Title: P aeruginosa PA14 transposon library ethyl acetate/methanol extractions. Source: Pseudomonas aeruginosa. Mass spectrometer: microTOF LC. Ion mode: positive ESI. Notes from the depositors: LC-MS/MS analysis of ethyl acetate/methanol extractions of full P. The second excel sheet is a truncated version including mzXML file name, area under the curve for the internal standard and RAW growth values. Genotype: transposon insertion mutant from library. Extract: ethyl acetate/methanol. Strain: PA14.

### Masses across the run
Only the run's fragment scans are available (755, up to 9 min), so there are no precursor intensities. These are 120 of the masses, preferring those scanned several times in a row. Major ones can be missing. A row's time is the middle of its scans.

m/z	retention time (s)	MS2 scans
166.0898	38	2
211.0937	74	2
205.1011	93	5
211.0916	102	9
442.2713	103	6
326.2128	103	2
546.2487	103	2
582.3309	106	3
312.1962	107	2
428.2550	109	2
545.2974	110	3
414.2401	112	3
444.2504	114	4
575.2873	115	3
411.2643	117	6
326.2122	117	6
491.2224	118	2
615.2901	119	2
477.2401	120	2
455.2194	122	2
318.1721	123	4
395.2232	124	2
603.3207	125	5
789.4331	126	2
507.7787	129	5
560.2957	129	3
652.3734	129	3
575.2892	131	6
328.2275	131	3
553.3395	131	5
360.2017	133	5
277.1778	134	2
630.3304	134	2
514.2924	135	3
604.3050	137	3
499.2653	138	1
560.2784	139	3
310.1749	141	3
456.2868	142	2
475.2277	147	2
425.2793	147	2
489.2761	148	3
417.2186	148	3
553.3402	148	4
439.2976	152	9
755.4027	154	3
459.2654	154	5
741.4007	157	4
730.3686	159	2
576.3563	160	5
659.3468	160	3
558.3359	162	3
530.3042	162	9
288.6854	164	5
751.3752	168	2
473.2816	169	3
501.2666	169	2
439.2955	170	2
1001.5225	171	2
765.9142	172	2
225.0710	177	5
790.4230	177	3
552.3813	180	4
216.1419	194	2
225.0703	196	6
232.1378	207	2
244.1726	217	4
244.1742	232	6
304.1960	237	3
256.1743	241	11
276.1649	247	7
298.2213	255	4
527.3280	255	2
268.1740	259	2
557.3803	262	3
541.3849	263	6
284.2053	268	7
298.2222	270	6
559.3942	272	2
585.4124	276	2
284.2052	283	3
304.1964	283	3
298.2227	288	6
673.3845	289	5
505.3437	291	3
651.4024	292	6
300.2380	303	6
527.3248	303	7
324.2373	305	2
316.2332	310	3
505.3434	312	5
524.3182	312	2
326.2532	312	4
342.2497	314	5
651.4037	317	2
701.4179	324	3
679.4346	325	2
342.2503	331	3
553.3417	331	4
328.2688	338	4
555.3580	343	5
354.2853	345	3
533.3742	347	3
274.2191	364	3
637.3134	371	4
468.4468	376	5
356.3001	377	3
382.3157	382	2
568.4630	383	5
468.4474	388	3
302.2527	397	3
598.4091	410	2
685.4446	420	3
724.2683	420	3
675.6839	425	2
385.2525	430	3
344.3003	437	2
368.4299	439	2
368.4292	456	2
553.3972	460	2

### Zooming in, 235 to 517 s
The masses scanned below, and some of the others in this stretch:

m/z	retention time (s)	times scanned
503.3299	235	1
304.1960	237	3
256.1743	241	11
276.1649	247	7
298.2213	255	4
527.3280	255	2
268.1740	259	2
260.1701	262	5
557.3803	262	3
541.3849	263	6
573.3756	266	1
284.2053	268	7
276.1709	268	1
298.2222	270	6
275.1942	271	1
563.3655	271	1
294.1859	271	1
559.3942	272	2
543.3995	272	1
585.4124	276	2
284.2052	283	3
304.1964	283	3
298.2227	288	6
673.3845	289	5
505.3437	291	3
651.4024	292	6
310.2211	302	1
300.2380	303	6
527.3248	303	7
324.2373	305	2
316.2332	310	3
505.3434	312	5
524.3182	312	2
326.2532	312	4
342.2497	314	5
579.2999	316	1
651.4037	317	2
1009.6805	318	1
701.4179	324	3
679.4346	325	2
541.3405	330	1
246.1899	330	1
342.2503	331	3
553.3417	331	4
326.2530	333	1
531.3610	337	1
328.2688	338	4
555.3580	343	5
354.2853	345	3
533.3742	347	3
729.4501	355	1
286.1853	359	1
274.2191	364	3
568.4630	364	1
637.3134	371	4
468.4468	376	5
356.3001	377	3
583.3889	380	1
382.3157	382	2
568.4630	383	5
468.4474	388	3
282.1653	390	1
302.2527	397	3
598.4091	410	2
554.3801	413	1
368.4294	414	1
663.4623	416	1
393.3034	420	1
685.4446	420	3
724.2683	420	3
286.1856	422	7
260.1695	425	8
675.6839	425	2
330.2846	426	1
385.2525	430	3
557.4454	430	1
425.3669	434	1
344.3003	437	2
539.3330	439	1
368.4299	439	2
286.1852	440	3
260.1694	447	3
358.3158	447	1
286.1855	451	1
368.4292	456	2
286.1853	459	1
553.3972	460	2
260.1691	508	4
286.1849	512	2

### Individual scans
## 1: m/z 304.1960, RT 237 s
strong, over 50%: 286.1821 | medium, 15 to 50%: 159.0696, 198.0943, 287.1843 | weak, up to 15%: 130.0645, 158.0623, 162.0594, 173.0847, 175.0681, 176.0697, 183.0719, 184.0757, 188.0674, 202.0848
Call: Best ion formula, uncertain: C18H26NO3+. Estimated probability 0.61.
Peaks:
  130.0645 C9H8N+ (C9H18O3 lost)
  176.0697 C10H10NO2+ (C8H16O lost)
  202.0848 C12H12NO2+ (C6H14O lost)
  286.1821 C18H24NO2+ (H2O lost)

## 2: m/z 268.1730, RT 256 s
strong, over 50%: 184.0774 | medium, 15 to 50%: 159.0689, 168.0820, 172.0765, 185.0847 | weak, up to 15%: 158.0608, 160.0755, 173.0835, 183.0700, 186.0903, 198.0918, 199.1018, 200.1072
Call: C18H22NO+; most likely C18H21NO as [M+H]+. No structure assigned. Estimated probability 0.86. Class: Quinolines and derivatives.
Candidates for C18H21NO [M+H]+, with the chance of each:
  CCC=CCCCC=Cc1cc(=O)c2ccccc2[nH]1 (in silico), p=13%
  other, p=87%
Peaks:
  168.0820 C12H10N+ (C6H12O lost)
  172.0765 C11H10NO+ (C7H12 lost)
  184.0774 C12H10NO+ (C6H12 lost)
  198.0918 C13H12NO+ (C5H10 lost)

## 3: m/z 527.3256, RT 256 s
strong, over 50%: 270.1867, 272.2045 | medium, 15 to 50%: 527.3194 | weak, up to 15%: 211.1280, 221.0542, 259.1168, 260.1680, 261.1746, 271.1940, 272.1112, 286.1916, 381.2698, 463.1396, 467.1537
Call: Best ion formula, uncertain: C26H48NaO9+. This scan alone may not settle the call. Some main peaks are unassigned, so the spectrum may be mixed.

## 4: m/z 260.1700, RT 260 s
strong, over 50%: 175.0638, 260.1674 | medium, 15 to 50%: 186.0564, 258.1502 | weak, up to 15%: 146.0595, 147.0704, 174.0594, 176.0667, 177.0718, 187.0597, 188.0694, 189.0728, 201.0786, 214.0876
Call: Likely calcium adduct ion: CaC15H26N+. This scan alone may not settle the call. Estimated probability 0.69.

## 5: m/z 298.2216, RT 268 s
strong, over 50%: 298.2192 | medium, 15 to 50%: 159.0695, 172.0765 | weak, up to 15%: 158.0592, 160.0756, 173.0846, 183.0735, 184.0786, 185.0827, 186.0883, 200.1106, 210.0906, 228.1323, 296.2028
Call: [M+H]+ of C20H27NO; a weak lead is CCCCCCCCC=CCc1cc(=O)c2ccccc2[nH]1 or something close to it. Estimated probability 0.50. Class: Quinolines and derivatives.
Peaks:
  158.0592 C10H8NO+ (C10H20 lost)
  172.0765 C11H10NO+ (C9H18 lost)
  298.2192 precursor

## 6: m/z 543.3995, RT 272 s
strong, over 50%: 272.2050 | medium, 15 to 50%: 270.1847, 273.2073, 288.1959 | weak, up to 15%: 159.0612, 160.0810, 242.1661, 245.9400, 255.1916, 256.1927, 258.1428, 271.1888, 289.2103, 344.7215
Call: Best ion formula, uncertain: C36H51N2O2+. This scan alone may not settle the call. Some main peaks are unassigned, so the spectrum may be mixed.

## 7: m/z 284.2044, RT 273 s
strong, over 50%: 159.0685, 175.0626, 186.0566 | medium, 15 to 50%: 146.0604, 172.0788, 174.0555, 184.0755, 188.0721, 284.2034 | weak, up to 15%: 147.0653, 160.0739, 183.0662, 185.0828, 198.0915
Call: Best ion formula, uncertain: C19H26NO+. This scan alone may not settle the call. Some main peaks are unassigned, so the spectrum may be mixed.

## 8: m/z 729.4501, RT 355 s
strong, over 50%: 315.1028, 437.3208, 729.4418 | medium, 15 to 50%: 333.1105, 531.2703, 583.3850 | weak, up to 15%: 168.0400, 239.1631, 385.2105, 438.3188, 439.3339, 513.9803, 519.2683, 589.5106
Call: C36H66NaO13+; most likely C36H66O13 as [M+Na]+. No structure assigned. This scan alone may not settle the call. Estimated probability 0.76.
Candidates for C36H66O13 [M+Na]+, with the chance of each:
  CCCCCCCCCCCC(CC(=O)OC(CCCCCCC)CC(=O)O)OC1OC(C)C(O)C(O)C1OC1OC(C)C(O)C(O)C1O (in silico), p=14%
  other, p=86%

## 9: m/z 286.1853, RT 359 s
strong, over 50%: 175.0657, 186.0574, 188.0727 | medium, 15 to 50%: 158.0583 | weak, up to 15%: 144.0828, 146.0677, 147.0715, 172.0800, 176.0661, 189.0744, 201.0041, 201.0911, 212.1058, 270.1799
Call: Likely calcium adduct ion: CaC15H29NNa+. This scan alone may not settle the call. Estimated probability 0.66.

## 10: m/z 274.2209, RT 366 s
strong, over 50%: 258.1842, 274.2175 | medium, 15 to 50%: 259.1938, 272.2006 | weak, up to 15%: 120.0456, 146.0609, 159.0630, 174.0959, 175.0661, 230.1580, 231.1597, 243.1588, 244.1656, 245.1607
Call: Best ion formula, uncertain: C18H28NO+. Estimated probability 0.78.
Peaks:
  120.0456 C7H6NO+ (C11H22 lost)
  146.0609 C9H8NO+ (C9H20 lost)
  258.1842 C17H24NO+ (CH4 lost)
  274.2175 precursor

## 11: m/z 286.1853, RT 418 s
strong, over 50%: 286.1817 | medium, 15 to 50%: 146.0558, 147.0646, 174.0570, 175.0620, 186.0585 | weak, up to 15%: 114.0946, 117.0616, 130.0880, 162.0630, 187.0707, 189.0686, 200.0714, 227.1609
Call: Likely calcium adduct ion: CaC15H29NNa+. This scan alone may not settle the call. Estimated probability 0.77.

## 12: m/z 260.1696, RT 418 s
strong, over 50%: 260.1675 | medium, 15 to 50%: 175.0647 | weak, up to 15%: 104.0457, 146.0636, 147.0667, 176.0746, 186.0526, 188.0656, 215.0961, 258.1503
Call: Likely calcium adduct ion: CaC15H26N+. This scan alone may not settle the call. Estimated probability 0.71.

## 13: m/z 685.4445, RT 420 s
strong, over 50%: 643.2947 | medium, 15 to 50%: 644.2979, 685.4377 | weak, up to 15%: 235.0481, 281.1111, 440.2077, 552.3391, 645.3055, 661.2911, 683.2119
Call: Best ion formula, uncertain: C42H63NaO4P+. This ion alone may not settle the call. Some main peaks are unassigned, so the spectrum may be mixed.

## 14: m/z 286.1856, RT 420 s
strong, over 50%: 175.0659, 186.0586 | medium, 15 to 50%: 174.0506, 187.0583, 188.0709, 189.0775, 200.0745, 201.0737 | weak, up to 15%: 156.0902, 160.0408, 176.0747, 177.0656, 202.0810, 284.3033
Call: Likely calcium adduct ion: CaC15H29NNa+. Estimated probability 0.79.

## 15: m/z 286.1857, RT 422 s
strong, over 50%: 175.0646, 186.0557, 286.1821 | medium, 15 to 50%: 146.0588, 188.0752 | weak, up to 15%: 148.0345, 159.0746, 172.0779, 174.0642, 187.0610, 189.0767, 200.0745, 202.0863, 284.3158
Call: Likely calcium adduct ion: CaC15H29NNa+. Estimated probability 0.79.

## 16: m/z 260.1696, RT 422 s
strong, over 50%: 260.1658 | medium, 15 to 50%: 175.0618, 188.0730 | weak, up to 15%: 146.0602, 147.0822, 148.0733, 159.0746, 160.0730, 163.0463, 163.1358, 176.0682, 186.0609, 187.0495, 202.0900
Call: Likely calcium adduct ion: CaC15H26N+. This scan alone may not settle the call. Estimated probability 0.69.

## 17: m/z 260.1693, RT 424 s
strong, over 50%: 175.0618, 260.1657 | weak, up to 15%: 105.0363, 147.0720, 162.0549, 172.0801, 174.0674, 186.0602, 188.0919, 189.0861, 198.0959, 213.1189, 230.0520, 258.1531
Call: Likely calcium adduct ion: CaC15H26N+. This scan alone may not settle the call. Estimated probability 0.68.

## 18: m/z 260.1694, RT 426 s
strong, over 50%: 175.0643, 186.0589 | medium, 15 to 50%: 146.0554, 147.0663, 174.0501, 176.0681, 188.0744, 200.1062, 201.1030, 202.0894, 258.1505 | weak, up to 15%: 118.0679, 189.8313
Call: Likely calcium adduct ion: CaC15H26N+. This scan alone may not settle the call. Estimated probability 0.74.

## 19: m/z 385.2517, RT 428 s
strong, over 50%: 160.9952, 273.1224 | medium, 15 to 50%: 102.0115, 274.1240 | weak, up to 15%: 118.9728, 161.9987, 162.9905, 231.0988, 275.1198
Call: C19H37N4S2+; most likely C19H36N4S2 as [M+H]+. No structure assigned. Estimated probability 0.71.
Candidates for C19H36N4S2 [M+H]+, with the chance of each:
  6-(dioctylamino)-1H-1,3,5-triazine-2,4-dithione, CCCCCCCCN(CCCCCCCC)c1nc(=S)[nH]c(=S)[nH]1, p=10%
  6-[bis(2-ethylhexyl)amino]-1H-1,3,5-triazine-2,4-dithione, CCCCC(CC)CN(CC(CC)CCCC)c1nc(=S)[nH]c(=S)[nH]1, p=6%
  other, p=84%
Peaks:
  118.9728 C2H3N2S2+
  273.1224 C11H21N4S2+ (C8H16 lost)

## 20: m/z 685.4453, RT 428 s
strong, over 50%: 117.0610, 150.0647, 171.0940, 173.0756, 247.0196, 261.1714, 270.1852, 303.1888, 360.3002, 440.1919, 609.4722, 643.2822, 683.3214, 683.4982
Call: Best ion formula, uncertain: C42H63NaO4P+. This ion alone may not settle the call.

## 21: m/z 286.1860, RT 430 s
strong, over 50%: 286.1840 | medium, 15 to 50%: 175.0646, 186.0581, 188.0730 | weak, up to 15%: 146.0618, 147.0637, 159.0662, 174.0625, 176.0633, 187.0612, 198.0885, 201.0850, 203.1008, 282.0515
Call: Likely calcium adduct ion: CaC17H28N+. Estimated probability 0.81.

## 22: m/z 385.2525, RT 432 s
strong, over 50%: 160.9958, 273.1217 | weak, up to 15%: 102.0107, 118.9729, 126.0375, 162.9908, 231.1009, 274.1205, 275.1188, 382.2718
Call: C19H37N4S2+; most likely C19H36N4S2 as [M+H]+. No structure assigned. Estimated probability 0.71.
Candidates for C19H36N4S2 [M+H]+, with the chance of each:
  6-(dioctylamino)-1H-1,3,5-triazine-2,4-dithione, CCCCCCCCN(CCCCCCCC)c1nc(=S)[nH]c(=S)[nH]1, p=10%
  6-[bis(2-ethylhexyl)amino]-1H-1,3,5-triazine-2,4-dithione, CCCCC(CC)CN(CC(CC)CCCC)c1nc(=S)[nH]c(=S)[nH]1, p=6%
  other, p=84%
Peaks:
  118.9729 C2H3N2S2+
  273.1217 C11H21N4S2+ (C8H16 lost)

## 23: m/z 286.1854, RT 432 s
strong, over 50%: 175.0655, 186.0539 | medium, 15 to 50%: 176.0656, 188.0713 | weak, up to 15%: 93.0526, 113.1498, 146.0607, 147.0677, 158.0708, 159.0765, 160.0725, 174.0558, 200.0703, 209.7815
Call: Likely calcium adduct ion: CaC15H29NNa+. Estimated probability 0.79.

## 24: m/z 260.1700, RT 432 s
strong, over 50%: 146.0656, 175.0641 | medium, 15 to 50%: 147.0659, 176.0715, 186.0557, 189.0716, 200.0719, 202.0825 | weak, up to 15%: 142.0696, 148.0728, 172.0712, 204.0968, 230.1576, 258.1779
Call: Likely calcium adduct ion: CaC15H26N+. This scan alone may not settle the call. Estimated probability 0.72.

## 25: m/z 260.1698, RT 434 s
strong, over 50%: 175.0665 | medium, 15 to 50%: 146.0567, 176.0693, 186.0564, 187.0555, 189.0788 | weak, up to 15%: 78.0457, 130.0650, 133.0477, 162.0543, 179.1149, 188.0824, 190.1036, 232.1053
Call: Likely calcium adduct ion: CaC15H26N+. This scan alone may not settle the call. Estimated probability 0.71.

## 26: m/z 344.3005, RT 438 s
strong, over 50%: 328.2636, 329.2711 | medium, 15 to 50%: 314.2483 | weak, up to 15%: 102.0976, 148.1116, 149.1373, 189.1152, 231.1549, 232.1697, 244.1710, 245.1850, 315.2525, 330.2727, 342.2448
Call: Best ion formula, uncertain: C23H38NO+. Estimated probability 0.78.
Peaks:
  148.1116 C10H14N+ (C13H24O lost)
  232.1697 C15H22NO+ (C8H16 lost)
  244.1710 C16H22NO+ (C7H16 lost)
  314.2483 C21H32NO+ (C2H6 lost)
  328.2636 C22H34NO+ (CH4 lost)

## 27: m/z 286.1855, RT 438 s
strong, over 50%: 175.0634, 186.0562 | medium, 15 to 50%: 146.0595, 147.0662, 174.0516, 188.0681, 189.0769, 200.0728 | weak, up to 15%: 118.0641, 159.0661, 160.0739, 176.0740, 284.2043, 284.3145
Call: Likely calcium adduct ion: CaC15H29NNa+. Estimated probability 0.79.

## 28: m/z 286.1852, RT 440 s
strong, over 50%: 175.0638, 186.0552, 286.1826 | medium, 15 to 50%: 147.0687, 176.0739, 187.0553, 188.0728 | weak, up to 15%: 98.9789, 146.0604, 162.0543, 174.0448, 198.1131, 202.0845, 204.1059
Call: Likely calcium adduct ion: CaC15H29NNa+. Estimated probability 0.79.

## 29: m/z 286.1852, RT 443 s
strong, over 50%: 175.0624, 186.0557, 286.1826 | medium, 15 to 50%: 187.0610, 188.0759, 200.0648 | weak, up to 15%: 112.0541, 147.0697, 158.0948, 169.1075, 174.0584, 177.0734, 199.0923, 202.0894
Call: Likely calcium adduct ion: CaC17H28N+. Estimated probability 0.60.

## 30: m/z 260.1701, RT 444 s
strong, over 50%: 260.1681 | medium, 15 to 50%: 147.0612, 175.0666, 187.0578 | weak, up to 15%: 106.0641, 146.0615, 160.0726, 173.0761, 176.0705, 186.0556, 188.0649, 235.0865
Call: Likely calcium adduct ion: CaC15H26N+. This scan alone may not settle the call. Estimated probability 0.68.

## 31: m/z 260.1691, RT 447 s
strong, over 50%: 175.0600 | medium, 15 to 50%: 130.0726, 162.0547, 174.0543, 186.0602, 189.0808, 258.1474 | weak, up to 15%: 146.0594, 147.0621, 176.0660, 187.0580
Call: Likely calcium adduct ion: CaC15H26N+. This scan alone may not settle the call. Estimated probability 0.70.

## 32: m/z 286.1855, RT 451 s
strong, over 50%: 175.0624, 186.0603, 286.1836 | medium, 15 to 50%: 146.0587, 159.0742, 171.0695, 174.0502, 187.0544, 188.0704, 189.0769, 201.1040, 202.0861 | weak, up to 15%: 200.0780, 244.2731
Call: Likely calcium adduct ion: CaC17H28N+. This scan alone may not settle the call. Estimated probability 0.64.

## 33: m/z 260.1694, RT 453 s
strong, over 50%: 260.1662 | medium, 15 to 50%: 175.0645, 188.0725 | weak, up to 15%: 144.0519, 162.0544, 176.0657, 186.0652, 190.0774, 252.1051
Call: Likely calcium adduct ion: CaC15H26N+. This scan alone may not settle the call. Estimated probability 0.73.

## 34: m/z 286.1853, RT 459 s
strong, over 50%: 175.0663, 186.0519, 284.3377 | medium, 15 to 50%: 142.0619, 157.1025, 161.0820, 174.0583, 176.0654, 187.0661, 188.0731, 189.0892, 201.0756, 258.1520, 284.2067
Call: Likely calcium adduct ion: CaC17H28N+. This scan alone may not settle the call. Estimated probability 0.62.

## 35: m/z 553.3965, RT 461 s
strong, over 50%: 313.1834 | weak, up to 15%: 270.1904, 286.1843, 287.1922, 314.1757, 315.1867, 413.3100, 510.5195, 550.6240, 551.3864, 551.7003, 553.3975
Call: Best ion formula, uncertain: C30H58NaO5S+. This scan alone may not settle the call. Estimated probability 0.69.
Candidates for C30H58O5S [M+Na]+, with the chance of each:
  Didodecyl 3,3'-sulphinylbispropionate, CCCCCCCCCCCCOC(=O)CC[S+]([O-])CCC(=O)OCCCCCCCCCCCC, p=24%
  other, p=76%

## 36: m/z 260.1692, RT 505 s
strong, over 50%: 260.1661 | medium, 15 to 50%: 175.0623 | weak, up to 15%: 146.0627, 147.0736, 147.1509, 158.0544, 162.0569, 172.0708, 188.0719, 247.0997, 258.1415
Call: Likely calcium adduct ion: CaC15H26N+. This scan alone may not settle the call. Estimated probability 0.74.

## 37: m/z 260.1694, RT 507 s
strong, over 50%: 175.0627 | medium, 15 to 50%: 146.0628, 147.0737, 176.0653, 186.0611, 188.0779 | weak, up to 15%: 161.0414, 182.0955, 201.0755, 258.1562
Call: Likely calcium adduct ion: CaC15H26N+. This scan alone may not settle the call. Estimated probability 0.73.

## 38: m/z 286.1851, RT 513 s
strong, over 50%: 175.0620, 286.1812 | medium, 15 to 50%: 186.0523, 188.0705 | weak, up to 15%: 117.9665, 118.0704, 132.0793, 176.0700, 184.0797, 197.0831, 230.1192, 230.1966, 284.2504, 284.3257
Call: Likely calcium adduct ion: CaC15H29NNa+. This scan alone may not settle the call. Estimated probability 0.77.

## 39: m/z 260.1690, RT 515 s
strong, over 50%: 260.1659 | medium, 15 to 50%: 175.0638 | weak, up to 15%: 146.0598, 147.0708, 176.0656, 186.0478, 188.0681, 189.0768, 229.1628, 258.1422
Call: Likely calcium adduct ion: CaC15H26N+. This scan alone may not settle the call. Estimated probability 0.69.

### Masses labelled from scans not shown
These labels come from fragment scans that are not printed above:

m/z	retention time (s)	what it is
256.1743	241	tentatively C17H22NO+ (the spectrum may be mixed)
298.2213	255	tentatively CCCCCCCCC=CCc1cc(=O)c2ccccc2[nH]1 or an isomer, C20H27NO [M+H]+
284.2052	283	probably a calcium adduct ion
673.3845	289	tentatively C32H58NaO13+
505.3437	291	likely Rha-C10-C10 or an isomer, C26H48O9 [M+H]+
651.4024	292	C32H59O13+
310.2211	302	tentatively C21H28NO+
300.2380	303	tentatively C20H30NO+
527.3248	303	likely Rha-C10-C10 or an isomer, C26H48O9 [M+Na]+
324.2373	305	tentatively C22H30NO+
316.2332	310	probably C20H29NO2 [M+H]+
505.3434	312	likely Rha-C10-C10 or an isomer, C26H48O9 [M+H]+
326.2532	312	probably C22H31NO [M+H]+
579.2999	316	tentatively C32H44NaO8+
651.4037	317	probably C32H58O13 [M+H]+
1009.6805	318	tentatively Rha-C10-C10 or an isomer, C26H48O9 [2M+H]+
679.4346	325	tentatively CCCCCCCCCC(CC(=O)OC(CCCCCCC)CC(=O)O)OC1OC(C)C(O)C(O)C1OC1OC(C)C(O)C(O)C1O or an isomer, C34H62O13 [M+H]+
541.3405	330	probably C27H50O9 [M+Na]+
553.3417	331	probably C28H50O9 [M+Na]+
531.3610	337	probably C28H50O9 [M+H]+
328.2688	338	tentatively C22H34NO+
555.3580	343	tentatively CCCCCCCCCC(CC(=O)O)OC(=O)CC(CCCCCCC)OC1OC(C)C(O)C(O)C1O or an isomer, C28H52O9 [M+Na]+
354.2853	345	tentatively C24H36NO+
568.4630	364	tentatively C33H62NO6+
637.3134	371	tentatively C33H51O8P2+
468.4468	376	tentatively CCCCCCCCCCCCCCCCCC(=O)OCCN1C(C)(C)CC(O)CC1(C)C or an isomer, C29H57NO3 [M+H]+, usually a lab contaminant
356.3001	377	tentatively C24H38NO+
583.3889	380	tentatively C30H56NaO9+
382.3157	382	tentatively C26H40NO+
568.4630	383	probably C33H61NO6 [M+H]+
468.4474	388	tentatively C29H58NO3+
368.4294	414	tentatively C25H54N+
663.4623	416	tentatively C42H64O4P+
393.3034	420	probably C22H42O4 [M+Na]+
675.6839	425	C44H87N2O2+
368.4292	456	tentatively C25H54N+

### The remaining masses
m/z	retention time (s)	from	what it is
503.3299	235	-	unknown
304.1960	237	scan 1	tentatively C18H26NO3+
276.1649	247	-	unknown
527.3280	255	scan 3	tentatively C26H48NaO9+ (the spectrum may be mixed)
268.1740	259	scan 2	probably C18H21NO [M+H]+
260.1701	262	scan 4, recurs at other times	probably a calcium adduct ion (perhaps background, or a peak's tail)
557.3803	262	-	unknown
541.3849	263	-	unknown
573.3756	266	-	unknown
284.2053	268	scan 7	tentatively C19H26NO+ (the spectrum may be mixed)
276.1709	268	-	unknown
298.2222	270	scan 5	tentatively CCCCCCCCC=CCc1cc(=O)c2ccccc2[nH]1 or an isomer, C20H27NO [M+H]+
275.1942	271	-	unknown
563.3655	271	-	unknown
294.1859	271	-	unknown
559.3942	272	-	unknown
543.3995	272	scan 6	tentatively C36H51N2O2+ (the spectrum may be mixed)
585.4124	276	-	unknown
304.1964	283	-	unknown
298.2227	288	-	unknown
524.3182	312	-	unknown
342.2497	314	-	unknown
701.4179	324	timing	probably [M+Na]+ of the molecule that gives 679.4346 (C34H62O13)
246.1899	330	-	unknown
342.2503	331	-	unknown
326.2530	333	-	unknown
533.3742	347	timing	probably [M+H]+ of the molecule that gives 555.3580 (C28H52O9)
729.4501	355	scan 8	probably C36H66O13 [M+Na]+
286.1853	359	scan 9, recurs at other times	probably a calcium adduct ion (perhaps background, or a peak's tail)
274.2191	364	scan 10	tentatively C18H28NO+
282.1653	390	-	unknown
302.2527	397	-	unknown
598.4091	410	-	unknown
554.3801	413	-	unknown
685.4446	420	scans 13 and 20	tentatively C42H63NaO4P+ (the spectrum may be mixed)
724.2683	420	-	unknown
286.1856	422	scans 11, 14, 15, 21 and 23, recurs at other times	probably a calcium adduct ion (perhaps background, or a peak's tail)
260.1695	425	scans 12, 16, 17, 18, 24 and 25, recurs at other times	probably a calcium adduct ion (perhaps background, or a peak's tail)
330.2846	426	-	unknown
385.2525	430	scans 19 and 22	probably C19H36N4S2 [M+H]+
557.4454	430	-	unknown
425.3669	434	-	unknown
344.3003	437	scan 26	tentatively C23H38NO+
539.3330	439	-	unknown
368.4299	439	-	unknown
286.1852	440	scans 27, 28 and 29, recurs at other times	probably a calcium adduct ion (perhaps background, or a peak's tail)
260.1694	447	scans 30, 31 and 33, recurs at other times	probably a calcium adduct ion (perhaps background, or a peak's tail)
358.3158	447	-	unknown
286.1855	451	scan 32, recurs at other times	probably a calcium adduct ion (perhaps background, or a peak's tail)
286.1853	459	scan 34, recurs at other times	probably a calcium adduct ion (perhaps background, or a peak's tail)
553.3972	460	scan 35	tentatively C30H58NaO5S+
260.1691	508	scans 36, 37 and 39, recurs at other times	probably a calcium adduct ion (perhaps background, or a peak's tail)
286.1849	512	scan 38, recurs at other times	probably a calcium adduct ion (perhaps background, or a peak's tail)

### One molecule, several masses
- At 325 s, 2 masses probably come from one molecule, tentatively CCCCCCCCCC(CC(=O)OC(CCCCCCC)CC(=O)O)OC1OC(C)C(O)C(O)C1OC1OC(C)C(O)C(O)C1O or an isomer (C34H62O13): 679.4346 [M+H]+ and 701.4179 [M+Na]+.
- At 343 s, 2 masses probably come from one molecule, tentatively CCCCCCCCCC(CC(=O)O)OC(=O)CC(CCCCCCC)OC1OC(C)C(O)C(O)C1O or an isomer (C28H52O9): 555.3580 [M+Na]+ and 533.3742 [M+H]+.